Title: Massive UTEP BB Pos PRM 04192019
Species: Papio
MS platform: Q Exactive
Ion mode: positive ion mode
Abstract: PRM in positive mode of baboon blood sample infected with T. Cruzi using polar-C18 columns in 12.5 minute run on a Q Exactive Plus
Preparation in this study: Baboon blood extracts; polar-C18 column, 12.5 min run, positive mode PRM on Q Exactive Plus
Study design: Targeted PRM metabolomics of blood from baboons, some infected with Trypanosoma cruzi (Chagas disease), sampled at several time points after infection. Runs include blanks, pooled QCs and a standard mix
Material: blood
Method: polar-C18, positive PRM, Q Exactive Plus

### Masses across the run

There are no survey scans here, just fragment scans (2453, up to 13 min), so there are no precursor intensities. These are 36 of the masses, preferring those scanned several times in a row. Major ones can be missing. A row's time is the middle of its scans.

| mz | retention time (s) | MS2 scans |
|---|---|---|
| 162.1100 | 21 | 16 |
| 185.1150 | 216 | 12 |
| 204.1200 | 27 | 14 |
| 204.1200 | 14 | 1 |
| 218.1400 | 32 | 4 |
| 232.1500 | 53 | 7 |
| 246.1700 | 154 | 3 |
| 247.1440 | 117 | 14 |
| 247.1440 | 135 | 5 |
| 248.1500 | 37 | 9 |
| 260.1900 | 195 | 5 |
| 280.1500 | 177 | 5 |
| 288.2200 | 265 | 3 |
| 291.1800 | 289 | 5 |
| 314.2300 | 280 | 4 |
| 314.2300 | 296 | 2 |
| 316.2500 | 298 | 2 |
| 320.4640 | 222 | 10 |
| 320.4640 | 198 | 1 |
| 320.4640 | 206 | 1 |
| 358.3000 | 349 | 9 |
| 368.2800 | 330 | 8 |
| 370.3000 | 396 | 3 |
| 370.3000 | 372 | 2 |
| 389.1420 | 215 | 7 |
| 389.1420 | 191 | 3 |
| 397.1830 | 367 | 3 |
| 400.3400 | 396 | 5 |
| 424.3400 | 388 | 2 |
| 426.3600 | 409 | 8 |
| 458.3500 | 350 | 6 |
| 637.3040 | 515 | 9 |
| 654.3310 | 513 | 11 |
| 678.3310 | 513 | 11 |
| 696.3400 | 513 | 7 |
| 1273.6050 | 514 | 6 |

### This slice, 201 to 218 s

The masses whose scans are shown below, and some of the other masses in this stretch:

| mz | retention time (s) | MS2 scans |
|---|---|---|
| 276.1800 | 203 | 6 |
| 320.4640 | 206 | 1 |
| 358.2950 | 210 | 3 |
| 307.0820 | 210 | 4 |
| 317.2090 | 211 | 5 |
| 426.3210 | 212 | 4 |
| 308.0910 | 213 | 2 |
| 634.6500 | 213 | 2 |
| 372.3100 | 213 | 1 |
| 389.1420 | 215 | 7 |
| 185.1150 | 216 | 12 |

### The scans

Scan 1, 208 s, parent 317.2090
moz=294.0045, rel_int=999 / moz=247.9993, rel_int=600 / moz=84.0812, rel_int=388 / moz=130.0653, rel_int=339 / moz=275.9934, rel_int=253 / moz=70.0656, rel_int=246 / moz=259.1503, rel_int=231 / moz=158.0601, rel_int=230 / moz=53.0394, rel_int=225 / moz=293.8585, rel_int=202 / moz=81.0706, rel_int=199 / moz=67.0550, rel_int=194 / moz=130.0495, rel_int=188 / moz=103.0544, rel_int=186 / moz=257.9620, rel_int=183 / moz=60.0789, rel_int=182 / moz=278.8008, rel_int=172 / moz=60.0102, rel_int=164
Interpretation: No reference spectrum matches. No confident formula. Low-mass fragments fit 103.0544 C8H7+, 84.0812 C5H10N+, 81.0706 C6H9+, 70.0656 C4H8N+, 67.0550 C5H7+, 53.0394 C4H5+. Often a marker: 84.0812 (lysine or pipecolate immonium), 70.0656 (proline immonium); isomers are possible.

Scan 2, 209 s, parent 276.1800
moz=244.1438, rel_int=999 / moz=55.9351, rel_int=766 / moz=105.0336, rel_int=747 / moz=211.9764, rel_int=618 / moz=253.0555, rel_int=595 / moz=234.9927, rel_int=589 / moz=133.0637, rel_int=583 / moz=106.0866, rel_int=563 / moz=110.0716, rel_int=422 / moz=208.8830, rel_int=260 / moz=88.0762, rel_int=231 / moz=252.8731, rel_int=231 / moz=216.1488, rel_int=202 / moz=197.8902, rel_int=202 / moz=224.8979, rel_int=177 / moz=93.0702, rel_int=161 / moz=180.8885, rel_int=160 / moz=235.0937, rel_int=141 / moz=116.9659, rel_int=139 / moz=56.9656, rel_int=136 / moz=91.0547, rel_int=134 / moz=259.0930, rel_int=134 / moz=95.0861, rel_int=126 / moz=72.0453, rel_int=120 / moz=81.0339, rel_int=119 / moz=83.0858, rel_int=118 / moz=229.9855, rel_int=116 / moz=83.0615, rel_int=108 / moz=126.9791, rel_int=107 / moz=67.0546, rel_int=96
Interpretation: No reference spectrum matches. No confident formula. Low-mass fragments fit 106.0866 C4H12NO2+, 95.0861 C7H11+, 93.0702 C7H9+, 91.0547 C7H7+, 88.0762 C4H10NO+, 83.0858 C6H11+, 83.0615 C4H7N2+, 72.0453 C3H6NO+, 67.0546 C5H7+.

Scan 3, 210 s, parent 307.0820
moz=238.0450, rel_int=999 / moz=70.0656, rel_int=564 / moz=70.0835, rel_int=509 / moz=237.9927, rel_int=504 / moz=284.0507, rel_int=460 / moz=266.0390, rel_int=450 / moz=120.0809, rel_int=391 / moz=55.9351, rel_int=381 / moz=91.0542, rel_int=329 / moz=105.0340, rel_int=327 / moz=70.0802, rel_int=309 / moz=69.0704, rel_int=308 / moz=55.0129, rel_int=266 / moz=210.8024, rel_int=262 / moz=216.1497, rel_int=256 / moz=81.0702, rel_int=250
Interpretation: Tentative composition C16H11N4O3+. This spectrum alone may not be enough to confirm it.

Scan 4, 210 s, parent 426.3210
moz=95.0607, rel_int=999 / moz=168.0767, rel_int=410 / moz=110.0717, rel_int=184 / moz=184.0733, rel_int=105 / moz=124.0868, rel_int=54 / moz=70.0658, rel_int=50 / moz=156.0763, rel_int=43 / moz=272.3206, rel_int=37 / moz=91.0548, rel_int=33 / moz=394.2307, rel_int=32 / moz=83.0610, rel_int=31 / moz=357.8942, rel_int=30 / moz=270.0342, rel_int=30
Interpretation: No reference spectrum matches. No confident formula. Low-mass fragments fit 95.0607 C5H7N2+, 70.0658 C4H8N+.

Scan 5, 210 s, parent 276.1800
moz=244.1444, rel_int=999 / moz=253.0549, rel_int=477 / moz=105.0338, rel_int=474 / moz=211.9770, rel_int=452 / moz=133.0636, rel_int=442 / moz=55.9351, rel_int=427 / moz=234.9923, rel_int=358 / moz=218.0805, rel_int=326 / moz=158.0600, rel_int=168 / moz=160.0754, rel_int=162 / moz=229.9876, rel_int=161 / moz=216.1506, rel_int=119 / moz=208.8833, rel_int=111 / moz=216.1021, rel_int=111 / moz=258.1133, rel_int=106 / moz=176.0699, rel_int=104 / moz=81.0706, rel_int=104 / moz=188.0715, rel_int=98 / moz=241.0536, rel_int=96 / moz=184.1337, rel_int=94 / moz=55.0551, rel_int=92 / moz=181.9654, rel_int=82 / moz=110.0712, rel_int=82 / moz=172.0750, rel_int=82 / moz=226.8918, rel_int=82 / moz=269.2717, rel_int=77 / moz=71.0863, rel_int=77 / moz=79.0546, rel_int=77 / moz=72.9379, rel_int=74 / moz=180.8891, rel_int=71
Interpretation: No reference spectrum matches. No confident formula. Low-mass fragments fit 81.0706 C6H9+, 79.0546 C6H7+, 71.0863 C5H11+, 55.0551 C4H7+.

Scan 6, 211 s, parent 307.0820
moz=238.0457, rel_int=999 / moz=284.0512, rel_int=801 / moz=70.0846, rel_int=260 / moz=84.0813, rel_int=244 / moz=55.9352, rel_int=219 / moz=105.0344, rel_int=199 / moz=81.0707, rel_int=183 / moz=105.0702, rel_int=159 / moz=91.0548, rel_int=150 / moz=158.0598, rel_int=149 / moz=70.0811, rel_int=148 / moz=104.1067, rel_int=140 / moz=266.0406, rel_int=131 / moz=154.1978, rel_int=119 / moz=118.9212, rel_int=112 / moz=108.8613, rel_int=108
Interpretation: Tentative composition C16H11N4O3+. This spectrum alone may not be enough to confirm it.

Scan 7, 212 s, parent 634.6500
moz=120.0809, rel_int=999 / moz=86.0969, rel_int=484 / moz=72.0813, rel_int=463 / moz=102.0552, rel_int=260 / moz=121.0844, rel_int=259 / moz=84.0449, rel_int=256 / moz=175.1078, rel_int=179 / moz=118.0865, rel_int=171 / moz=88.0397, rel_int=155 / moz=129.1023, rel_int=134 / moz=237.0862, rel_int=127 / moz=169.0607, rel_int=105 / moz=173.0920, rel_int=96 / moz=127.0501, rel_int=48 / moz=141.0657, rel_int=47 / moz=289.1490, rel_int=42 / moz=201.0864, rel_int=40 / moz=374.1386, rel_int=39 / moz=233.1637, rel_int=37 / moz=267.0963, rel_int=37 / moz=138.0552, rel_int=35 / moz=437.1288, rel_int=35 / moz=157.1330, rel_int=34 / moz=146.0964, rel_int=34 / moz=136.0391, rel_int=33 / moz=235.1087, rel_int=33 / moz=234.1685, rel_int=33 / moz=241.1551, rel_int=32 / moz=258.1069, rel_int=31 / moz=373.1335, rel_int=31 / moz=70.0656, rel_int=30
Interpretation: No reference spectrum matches. Ranked ion formulas (unconfirmed): C42H84NO2+, score 0.68. If C42H84NO2+: assigned product ions: 120.0809 C8H10N+, 118.0865 C5H12NO2+, 102.0552 C4H8NO2+, 88.0397 C3H6NO2+, 86.0969 C5H12N+, 84.0449 C4H6NO+, 72.0813 C4H10N+.

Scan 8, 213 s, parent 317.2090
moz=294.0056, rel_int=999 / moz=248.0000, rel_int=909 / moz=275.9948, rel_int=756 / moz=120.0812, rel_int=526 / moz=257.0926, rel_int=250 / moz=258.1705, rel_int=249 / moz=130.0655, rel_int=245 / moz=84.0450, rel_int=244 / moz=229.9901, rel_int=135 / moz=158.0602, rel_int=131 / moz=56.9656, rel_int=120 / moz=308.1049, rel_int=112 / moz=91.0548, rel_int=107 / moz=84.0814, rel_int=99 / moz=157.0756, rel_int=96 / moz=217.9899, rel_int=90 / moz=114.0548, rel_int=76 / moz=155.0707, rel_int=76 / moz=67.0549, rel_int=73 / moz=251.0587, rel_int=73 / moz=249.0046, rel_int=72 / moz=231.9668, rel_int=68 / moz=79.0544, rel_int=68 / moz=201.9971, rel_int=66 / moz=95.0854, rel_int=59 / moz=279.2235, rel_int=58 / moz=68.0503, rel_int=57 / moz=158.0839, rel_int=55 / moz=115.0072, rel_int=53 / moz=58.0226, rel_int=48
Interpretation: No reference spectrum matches. No confident formula. Low-mass fragments fit 91.0548 C7H7+, 84.0814 C5H10N+, 84.0450 C4H6NO+, 79.0544 C6H7+, 68.0503 C4H6N+, 67.0549 C5H7+. Often a marker: 84.0450 (glutamate or glutamine fragment); isomers are possible.

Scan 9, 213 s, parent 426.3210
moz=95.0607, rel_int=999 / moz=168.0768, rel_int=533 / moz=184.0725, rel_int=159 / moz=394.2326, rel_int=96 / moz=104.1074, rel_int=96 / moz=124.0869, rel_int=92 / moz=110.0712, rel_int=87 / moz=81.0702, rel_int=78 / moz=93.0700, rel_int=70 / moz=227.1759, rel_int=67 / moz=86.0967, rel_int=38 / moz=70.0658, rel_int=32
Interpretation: Tentative composition C24H44NO5+. This spectrum alone may not be enough to confirm it.

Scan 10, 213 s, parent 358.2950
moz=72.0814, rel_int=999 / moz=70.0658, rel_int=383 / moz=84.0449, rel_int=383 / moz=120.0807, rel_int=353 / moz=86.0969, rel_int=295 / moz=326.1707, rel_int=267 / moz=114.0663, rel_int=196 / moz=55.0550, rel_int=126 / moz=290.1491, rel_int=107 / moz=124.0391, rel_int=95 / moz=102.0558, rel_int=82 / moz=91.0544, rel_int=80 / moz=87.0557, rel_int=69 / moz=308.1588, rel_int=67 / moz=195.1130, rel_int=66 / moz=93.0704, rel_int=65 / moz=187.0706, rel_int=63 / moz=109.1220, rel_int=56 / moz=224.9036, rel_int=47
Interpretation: Tentative composition C20H40NO4+.
Peaks:
- 124.0391 C6H6NO2+
- 120.0807 C8H10N+
- 102.0558 C4H8NO2+
- 93.0704 C7H9+
- 91.0544 C7H7+
- 86.0969 C5H12N+
- 84.0449 C4H6NO+
- 72.0814 C4H10N+
- 70.0658 C4H8N+
- 55.0550 C4H7+

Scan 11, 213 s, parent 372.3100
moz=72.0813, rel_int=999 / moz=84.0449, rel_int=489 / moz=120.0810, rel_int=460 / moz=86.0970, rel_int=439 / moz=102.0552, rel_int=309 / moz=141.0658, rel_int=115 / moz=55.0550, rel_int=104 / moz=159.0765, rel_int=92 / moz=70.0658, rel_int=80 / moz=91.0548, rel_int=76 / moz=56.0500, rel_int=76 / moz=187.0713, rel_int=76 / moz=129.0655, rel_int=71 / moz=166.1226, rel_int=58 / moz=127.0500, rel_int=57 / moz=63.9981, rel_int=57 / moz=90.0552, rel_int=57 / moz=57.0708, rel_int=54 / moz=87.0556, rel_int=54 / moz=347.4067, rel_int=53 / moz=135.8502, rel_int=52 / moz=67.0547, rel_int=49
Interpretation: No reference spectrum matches. Ranked ion formulas (unconfirmed): C21H42NO4+, score 0.58. If C21H42NO4+: peaks explained: 166.1226 C10H16NO+, 91.0548 C7H7+, 67.0547 C5H7+, 57.0708 C4H9+, 55.0550 C4H7+.

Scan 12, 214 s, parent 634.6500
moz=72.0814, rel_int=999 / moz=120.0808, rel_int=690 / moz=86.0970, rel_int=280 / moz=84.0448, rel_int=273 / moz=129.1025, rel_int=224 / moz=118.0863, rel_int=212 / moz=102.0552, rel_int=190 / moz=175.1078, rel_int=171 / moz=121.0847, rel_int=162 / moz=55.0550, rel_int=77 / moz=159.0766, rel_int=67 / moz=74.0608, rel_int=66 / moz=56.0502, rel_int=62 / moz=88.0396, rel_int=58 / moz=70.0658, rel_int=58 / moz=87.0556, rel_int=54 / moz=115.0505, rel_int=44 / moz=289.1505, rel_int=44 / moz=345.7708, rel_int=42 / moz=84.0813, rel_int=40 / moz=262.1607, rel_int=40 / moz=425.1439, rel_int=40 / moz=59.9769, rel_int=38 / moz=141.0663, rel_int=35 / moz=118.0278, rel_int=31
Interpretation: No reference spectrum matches. Ranked ion formulas (unconfirmed): C42H84NO2+, score 0.63. If C42H84NO2+: assigned product ions: 120.0808 C8H10N+, 118.0863 C5H12NO2+, 102.0552 C4H8NO2+, 88.0396 C3H6NO2+, 86.0970 C5H12N+, 84.0813 C5H10N+, 84.0448 C4H6NO+, 74.0608 C3H8NO+, 72.0814 C4H10N+, 70.0658 C4H8N+, 56.0502 C3H6N+, 55.0550 C4H7+.

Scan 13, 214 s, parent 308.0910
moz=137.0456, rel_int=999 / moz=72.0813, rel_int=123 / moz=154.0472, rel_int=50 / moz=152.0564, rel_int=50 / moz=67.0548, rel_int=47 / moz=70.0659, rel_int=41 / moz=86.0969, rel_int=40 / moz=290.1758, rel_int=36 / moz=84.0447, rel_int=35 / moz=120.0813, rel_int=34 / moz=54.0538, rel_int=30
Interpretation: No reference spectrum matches. Ranked ion formulas (unconfirmed): C10H18N3O6S+, score 0.25. Low-mass fragments fit 72.0813 C4H10N+.

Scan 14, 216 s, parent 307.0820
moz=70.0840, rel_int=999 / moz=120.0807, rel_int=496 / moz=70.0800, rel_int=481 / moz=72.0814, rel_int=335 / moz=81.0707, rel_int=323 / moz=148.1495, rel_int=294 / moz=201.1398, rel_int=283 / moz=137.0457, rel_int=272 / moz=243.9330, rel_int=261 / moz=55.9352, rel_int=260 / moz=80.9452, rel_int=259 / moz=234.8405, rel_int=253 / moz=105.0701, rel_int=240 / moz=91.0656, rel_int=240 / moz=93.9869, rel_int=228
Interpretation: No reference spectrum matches. No confident formula. Low-mass fragments fit 105.0701 C8H9+, 81.0707 C6H9+, 72.0814 C4H10N+.

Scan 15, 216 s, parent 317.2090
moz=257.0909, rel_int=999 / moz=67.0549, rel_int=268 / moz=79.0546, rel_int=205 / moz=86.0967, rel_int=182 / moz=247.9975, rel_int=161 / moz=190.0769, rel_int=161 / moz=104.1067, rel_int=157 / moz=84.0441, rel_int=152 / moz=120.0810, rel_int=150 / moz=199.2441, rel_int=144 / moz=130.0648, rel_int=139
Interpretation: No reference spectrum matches. No confident formula. Low-mass fragments fit 104.1067 C5H14NO+, 86.0967 C5H12N+, 79.0546 C6H7+, 67.0549 C5H7+. Often a marker: 104.1067 (choline), 86.0967 (leucine or isoleucine immonium); isomers are possible.

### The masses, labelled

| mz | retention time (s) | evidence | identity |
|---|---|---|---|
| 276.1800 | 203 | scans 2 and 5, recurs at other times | unlabelled (perhaps background, or a peak's tail) |
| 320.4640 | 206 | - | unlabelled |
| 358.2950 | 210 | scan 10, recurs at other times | tentatively C20H40NO4+ (perhaps background, or a peak's tail) |
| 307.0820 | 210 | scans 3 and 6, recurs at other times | tentatively C16H11N4O3+ (perhaps background, or a peak's tail) |
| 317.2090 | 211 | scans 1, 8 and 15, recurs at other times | unlabelled (perhaps background, or a peak's tail) |
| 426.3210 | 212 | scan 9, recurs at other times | tentatively C24H44NO5+ (perhaps background, or a peak's tail) |
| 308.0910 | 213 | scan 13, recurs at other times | unlabelled (perhaps background, or a peak's tail) |
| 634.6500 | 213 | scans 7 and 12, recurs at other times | unlabelled (perhaps background, or a peak's tail) |
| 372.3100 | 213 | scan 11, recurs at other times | unlabelled (perhaps background, or a peak's tail) |
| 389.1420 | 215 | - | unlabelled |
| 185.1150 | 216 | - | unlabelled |